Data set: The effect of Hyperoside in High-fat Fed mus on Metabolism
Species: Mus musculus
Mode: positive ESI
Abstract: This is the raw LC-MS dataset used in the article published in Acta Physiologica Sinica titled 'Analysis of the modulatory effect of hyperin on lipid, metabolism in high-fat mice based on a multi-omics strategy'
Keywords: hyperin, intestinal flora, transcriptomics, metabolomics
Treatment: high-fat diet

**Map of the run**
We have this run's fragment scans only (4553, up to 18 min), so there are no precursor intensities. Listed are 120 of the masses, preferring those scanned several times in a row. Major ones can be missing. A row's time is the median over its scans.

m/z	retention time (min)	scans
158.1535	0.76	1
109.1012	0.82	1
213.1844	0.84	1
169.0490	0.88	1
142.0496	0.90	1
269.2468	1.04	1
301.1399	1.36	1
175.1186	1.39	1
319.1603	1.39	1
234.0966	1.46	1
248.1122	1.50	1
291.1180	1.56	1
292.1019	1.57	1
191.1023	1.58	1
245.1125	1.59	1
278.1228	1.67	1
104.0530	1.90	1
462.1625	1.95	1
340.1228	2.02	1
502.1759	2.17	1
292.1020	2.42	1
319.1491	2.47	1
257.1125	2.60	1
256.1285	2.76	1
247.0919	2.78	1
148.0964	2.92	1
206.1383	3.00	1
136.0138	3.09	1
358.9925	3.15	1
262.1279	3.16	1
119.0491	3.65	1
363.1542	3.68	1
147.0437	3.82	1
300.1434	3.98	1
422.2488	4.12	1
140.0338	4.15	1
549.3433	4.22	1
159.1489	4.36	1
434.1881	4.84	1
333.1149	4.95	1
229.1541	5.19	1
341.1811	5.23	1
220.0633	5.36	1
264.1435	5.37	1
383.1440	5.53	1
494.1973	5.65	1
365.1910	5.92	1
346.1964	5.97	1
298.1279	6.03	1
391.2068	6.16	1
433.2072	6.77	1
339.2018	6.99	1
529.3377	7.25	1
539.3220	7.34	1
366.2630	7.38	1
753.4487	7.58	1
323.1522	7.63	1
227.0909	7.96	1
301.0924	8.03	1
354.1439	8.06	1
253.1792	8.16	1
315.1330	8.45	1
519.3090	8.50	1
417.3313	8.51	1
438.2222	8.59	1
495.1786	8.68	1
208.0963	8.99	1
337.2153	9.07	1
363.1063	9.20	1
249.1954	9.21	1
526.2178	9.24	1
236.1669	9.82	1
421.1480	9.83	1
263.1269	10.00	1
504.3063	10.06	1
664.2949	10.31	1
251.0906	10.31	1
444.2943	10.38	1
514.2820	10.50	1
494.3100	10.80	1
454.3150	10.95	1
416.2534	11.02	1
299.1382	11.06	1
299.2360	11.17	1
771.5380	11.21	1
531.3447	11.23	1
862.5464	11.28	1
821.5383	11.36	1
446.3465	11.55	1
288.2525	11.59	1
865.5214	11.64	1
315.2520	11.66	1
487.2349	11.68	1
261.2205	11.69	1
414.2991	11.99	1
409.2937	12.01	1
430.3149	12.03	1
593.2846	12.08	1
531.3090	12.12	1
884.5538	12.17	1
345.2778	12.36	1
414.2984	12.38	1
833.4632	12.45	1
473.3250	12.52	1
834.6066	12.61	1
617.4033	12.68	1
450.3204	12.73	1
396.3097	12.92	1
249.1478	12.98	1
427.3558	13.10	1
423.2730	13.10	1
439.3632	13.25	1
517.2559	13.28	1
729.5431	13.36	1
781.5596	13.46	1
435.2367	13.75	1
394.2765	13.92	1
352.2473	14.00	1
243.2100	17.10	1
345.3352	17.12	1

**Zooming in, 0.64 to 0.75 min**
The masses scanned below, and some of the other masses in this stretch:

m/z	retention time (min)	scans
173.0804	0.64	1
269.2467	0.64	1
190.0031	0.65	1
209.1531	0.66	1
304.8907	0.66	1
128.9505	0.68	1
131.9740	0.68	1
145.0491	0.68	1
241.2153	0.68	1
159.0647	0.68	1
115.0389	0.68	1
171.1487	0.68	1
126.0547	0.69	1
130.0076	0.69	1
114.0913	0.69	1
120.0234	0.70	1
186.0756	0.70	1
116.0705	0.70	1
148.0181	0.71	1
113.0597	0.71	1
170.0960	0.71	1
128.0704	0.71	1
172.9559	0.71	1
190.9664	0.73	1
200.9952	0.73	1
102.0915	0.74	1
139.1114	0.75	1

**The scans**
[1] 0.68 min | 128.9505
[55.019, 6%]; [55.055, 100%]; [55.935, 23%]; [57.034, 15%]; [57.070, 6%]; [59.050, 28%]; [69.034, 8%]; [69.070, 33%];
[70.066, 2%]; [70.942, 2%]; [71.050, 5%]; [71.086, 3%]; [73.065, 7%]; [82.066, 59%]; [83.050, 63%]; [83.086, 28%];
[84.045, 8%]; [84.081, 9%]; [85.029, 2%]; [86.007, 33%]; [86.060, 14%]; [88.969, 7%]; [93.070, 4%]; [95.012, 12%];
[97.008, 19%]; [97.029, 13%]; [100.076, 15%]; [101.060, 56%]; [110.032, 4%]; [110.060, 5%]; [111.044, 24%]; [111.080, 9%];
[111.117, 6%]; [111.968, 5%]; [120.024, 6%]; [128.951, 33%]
Ion formula probably C2H3Cl2O2+. The call may need more than this one scan. Some main peaks are unassigned, so the spectrum may be mixed.

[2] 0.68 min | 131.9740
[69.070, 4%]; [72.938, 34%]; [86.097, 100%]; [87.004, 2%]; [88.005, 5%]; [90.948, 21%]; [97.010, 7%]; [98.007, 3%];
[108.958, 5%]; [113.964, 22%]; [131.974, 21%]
Likely iron adduct ion: FeC2H6NO2+.

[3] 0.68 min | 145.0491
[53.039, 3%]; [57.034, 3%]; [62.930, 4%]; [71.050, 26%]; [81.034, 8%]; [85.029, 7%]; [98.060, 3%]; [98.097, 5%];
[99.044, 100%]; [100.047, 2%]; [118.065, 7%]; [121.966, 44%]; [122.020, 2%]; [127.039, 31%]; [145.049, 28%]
Composition C6H9O4+; not identified further.
Assigned peaks:
- 71.050 = C4H7O+ loss of C2H2O3
- 81.034 = C5H5O+ loss of CH2O2 + H2O
- 85.029 = C4H5O2+ loss of C2H4O2
- 99.044 = C5H7O2+ loss of CH2O2
- 127.039 = C6H7O3+ loss of H2O
- 145.049 = precursor

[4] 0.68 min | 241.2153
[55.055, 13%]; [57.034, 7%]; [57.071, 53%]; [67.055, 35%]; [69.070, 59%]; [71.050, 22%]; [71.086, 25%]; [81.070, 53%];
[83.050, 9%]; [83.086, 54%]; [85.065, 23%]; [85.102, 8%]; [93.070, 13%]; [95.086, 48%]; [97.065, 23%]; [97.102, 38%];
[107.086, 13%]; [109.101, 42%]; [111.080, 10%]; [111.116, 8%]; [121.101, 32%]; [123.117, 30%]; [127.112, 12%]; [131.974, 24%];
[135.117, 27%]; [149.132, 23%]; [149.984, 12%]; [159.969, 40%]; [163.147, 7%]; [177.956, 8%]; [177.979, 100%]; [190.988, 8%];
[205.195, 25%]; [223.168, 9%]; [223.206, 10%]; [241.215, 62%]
Composition C15H29O2+; not identified further.
Assigned peaks:
- 55.055 = C4H7+
- 57.034 = C3H5O+
- 57.071 = C4H9+
- 67.055 = C5H7+
- 69.070 = C5H9+
- 71.050 = C4H7O+
- 71.086 = C5H11+
- 81.070 = C6H9+
- 83.050 = C5H7O+
- 83.086 = C6H11+
- 85.065 = C5H9O+
- 85.102 = C6H13+
- 93.070 = C7H9+
- 95.086 = C7H11+
- 97.065 = C6H9O+
- 97.102 = C7H13+
- 107.086 = C8H11+
- 109.101 = C8H13+
- 111.080 = C7H11O+
- 111.116 = C8H15+
- 121.101 = C9H13+
- 123.117 = C9H15+
- 127.112 = C8H15O+
- 163.147 = C12H19+
- 205.195 = C15H25+ loss of 2 H2O
- 223.206 = C15H27O+ loss of H2O
- 241.215 = precursor

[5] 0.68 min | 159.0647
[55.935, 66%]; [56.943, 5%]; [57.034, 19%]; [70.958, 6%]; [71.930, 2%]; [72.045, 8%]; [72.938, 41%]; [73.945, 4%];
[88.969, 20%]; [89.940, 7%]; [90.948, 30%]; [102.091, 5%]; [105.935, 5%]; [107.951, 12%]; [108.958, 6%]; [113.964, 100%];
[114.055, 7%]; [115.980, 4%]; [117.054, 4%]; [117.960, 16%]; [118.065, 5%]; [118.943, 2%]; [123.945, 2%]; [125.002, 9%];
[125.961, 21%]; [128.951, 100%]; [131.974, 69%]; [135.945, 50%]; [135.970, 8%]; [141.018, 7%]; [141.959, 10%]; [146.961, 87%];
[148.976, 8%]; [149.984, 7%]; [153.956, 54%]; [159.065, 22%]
Composition C7H11O4+; not identified further. Possibly formed in the source. Some main peaks are unassigned, so the spectrum may be mixed.

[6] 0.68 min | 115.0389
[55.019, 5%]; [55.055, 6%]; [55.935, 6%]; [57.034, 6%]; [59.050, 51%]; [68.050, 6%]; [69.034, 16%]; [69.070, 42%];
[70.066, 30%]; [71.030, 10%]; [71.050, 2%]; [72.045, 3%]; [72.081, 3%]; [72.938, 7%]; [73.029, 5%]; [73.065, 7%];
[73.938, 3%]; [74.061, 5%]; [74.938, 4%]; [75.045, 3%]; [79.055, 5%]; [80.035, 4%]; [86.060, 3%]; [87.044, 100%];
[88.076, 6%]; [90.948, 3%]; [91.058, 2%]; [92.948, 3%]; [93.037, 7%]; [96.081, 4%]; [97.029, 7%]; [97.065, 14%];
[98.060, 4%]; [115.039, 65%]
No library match. No formula scored well. Mass differences fit CO to 87.044, CH2O2 to 69.034. Low-mass fragments fit 97.029 C5H5O2+, 87.044 C4H7O2+.

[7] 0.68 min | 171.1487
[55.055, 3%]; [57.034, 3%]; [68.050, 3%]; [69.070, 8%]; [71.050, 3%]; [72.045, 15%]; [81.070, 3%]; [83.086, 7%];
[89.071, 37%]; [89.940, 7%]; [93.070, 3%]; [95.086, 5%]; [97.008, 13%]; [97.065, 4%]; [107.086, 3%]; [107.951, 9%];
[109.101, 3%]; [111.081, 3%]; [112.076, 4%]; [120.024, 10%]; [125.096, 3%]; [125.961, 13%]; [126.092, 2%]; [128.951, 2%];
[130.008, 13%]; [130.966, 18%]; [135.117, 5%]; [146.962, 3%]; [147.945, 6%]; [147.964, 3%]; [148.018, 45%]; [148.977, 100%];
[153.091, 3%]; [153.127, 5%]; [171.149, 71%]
Ion formula probably C9H19N2O+. Some main peaks are unassigned, so the spectrum may be mixed.

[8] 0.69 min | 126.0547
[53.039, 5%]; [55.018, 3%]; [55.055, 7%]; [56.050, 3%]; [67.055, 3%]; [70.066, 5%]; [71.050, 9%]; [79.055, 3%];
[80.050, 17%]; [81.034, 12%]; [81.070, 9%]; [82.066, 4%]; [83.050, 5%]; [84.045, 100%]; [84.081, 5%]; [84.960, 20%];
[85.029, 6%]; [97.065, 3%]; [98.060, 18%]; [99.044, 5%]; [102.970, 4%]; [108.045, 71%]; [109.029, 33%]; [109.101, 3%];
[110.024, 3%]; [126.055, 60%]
Composition C6H8NO2+; not identified further.
Assigned peaks:
- 53.039 = C4H5+ loss of C2H3NO2
- 55.055 = C4H7+ loss of C2HNO2
- 70.066 = C4H8N+ loss of C2O2
- 71.050 = C4H7O+ loss of C2HNO
- 80.050 = C5H6N+ loss of CH2O2
- 81.034 = C5H5O+ loss of CH3NO
- 82.066 = C5H8N+ loss of CO2
- 83.050 = C5H7O+ loss of HNCO
- 84.045 = C4H6NO+ loss of C2H2O
- 85.029 = C4H5O2+ loss of C2H3N
- 98.060 = C5H8NO+ loss of CO
- 99.044 = C5H7O2+ loss of HCN
- 108.045 = C6H6NO+ loss of H2O
- 109.029 = C6H5O2+ loss of NH3
- 126.055 = precursor

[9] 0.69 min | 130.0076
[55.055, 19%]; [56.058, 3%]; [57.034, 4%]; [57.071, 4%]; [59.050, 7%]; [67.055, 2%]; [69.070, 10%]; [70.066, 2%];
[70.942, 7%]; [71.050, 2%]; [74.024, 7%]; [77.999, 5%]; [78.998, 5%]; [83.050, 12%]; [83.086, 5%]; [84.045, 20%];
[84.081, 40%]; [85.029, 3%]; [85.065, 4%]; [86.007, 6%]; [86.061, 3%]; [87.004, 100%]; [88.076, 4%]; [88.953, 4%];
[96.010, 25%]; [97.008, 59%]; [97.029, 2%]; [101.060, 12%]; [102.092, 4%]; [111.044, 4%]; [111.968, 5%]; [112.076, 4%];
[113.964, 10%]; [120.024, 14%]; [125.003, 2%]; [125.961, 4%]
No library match. No formula scored well.

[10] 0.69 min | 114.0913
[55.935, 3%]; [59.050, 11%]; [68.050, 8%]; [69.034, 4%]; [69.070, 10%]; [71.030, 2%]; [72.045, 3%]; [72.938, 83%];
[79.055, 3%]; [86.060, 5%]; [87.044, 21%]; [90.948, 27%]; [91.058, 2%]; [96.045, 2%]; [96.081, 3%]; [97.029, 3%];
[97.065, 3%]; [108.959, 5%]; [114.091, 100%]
C6H12NO+; most likely C6H11NO as [M+H]+. No structure assigned.

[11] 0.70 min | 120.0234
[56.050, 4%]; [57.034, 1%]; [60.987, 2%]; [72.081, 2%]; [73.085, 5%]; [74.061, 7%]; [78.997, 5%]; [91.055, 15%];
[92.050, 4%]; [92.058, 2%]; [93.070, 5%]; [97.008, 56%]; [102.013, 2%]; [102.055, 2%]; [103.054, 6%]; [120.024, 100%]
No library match. No formula scored well.

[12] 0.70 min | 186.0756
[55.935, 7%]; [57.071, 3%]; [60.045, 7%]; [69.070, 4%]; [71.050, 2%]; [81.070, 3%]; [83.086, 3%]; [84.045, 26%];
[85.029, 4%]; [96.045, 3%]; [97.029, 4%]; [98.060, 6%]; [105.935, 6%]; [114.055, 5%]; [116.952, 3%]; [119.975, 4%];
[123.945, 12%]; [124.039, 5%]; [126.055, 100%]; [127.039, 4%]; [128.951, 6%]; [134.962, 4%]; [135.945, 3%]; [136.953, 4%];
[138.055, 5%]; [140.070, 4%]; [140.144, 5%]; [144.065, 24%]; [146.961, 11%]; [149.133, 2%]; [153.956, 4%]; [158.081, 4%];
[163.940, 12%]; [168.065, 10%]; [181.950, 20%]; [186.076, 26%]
Composition C8H12NO4+; not identified further.
Possible structures for C8H13NO5 [M+H-H2O]+ (probability):
- CC(=O)NC1C2OCC(O2)C(O)C1O: 0.16
- not listed: 0.84
Assigned peaks:
- 60.045 = C2H6NO+
- 69.070 = C5H9+
- 84.045 = C4H6NO+
- 85.029 = C4H5O2+
- 98.060 = C5H8NO+ loss of C3H4O3
- 114.055 = C5H8NO2+ loss of C3H4O2
- 124.039 = C6H6NO2+ loss of C2H6O2
- 126.055 = C6H8NO2+ loss of C2H4O2
- 127.039 = C6H7O3+ loss of C2H5NO
- 138.055 = C7H8NO2+ loss of CH4O2
- 144.065 = C6H10NO3+ loss of C2H2O
- 158.081 = C7H12NO3+ loss of CO
- 168.065 = C8H10NO3+ loss of H2O
- 186.076 = precursor

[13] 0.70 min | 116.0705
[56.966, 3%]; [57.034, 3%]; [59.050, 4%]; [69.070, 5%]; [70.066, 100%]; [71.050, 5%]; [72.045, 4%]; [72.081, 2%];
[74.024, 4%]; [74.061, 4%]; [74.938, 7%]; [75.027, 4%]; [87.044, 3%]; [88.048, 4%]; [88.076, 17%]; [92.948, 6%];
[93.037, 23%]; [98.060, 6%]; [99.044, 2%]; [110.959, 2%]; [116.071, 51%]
Tentatively Proline, O=C(O)C1CCCN1 or a related isomer (C5H9NO2, [M+H]+).
Possible structures for C5H9NO2 [M+H]+ (probability):
- Proline, O=C(O)C1CCCN1: 0.34
- not listed: 0.66
Assigned peaks:
- 70.066 = C4H8N+ loss of CH2O2
- 71.050 = C4H7O+ loss of CH3NO
- 72.045 = C3H6NO+ loss of C2H4O
- 74.061 = C3H8NO+ loss of C2H2O
- 88.076 = C4H10NO+ loss of CO
- 98.060 = C5H8NO+ loss of H2O
- 116.071 = precursor

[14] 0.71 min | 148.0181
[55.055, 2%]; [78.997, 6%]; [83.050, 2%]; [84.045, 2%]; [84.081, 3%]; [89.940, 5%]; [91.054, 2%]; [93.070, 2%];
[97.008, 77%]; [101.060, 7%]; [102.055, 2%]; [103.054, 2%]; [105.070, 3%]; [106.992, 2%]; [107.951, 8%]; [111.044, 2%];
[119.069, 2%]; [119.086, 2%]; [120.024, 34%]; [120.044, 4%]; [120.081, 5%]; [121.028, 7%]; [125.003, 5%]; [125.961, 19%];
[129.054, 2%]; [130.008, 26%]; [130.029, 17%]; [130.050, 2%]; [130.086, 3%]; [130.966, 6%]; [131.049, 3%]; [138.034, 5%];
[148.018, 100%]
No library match. No formula scored well. Mass differences fit H2O to 130.008, CO to 120.024.

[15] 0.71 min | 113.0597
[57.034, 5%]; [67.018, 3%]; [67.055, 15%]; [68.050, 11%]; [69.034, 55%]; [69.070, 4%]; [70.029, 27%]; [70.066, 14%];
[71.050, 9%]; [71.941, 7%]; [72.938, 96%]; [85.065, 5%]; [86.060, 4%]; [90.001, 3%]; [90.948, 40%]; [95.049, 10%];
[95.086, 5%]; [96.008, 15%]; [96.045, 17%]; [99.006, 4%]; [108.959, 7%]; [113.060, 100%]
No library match. No formula scored well. Mass differences fit H2O to 95.049, CH2O2 to 67.055. Low-mass fragments fit 95.049 C6H7O+.

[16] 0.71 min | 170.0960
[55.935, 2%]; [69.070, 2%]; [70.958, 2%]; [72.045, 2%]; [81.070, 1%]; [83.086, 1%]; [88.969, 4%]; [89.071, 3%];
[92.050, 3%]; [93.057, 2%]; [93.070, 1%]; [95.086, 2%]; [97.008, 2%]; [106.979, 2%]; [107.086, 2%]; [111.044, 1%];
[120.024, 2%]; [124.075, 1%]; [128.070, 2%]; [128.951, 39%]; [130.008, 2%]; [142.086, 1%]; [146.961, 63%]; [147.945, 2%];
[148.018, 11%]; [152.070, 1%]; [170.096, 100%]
Ion formula probably C12H12N+. Some main peaks are unassigned, so the spectrum may be mixed.

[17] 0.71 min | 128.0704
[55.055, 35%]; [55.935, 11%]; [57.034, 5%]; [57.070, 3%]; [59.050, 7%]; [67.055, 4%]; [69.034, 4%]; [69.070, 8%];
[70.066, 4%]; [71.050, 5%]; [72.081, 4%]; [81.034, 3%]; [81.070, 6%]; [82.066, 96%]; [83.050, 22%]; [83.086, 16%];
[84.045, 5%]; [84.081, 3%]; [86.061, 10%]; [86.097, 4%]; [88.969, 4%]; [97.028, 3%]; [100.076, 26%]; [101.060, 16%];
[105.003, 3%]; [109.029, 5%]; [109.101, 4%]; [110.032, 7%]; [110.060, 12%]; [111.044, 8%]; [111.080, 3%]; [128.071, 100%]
Composition C6H10NO2+; not identified further. Class: Carboxylic acids and derivatives.
Assigned peaks:
- 55.055 = C4H7+ loss of C2H3NO2
- 57.034 = C3H5O+ loss of C3H5NO
- 59.050 = C3H7O+ loss of C3H3NO
- 67.055 = C5H7+ loss of CH3NO2
- 69.070 = C5H9+ loss of CHNO2
- 71.050 = C4H7O+ loss of C2H3NO
- 82.066 = C5H8N+ loss of CH2O2
- 83.050 = C5H7O+ loss of CH3NO
- 84.045 = C4H6NO+ loss of C2H4O
- 86.061 = C4H8NO+ loss of C2H2O
- 100.076 = C5H10NO+ loss of CO
- 101.060 = C5H9O2+ loss of HCN
- 110.060 = C6H8NO+ loss of H2O
- 111.044 = C6H7O2+ loss of NH3
- 128.071 = precursor

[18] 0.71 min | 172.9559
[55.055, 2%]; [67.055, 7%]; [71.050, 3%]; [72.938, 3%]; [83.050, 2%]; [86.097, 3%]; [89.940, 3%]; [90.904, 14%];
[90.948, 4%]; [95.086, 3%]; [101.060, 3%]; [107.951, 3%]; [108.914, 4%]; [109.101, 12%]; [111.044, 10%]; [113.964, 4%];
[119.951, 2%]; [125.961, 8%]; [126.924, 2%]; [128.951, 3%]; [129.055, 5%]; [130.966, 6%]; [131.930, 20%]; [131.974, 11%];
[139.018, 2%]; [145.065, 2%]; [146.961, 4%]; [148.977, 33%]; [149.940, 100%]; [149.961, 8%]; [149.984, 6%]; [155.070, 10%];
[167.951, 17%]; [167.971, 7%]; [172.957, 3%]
Reads as inorganic or metal-containing ion.

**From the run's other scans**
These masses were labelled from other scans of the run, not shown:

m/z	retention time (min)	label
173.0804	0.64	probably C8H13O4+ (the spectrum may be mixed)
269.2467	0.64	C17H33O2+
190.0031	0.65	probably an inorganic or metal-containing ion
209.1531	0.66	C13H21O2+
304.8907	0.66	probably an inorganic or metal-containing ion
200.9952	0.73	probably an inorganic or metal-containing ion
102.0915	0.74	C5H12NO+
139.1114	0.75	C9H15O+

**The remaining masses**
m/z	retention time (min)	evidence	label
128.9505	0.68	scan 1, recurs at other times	tentatively C2H3Cl2O2+ (the spectrum may be mixed) (perhaps background, or a peak's tail)
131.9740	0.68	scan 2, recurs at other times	probably an iron adduct ion (perhaps background, or a peak's tail)
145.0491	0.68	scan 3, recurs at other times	C6H9O4+ (perhaps background, or a peak's tail)
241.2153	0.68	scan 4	C15H29O2+
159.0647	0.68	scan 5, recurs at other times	probably C7H11O4+ (the spectrum may be mixed) (perhaps background, or a peak's tail)
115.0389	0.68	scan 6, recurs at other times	not assigned (perhaps background, or a peak's tail)
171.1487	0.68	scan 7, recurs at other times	tentatively C9H19N2O+ (the spectrum may be mixed) (perhaps background, or a peak's tail)
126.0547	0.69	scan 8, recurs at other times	C6H8NO2+ (perhaps background, or a peak's tail)
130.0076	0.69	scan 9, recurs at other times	not assigned (perhaps background, or a peak's tail)
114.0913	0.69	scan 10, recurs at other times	probably C6H11NO [M+H]+ (perhaps background, or a peak's tail)
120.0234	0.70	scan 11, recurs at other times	not assigned (perhaps background, or a peak's tail)
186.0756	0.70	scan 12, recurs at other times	C8H12NO4+ (perhaps background, or a peak's tail)
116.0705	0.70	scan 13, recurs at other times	tentatively Proline or an isomer, C5H9NO2 [M+H]+ (perhaps background, or a peak's tail)
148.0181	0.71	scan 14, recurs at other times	not assigned (perhaps background, or a peak's tail)
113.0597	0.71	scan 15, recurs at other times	not assigned (perhaps background, or a peak's tail)
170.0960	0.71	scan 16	tentatively C12H12N+ (the spectrum may be mixed)
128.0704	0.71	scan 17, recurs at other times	C6H10NO2+ (perhaps background, or a peak's tail)
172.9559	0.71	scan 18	probably an inorganic or metal-containing ion
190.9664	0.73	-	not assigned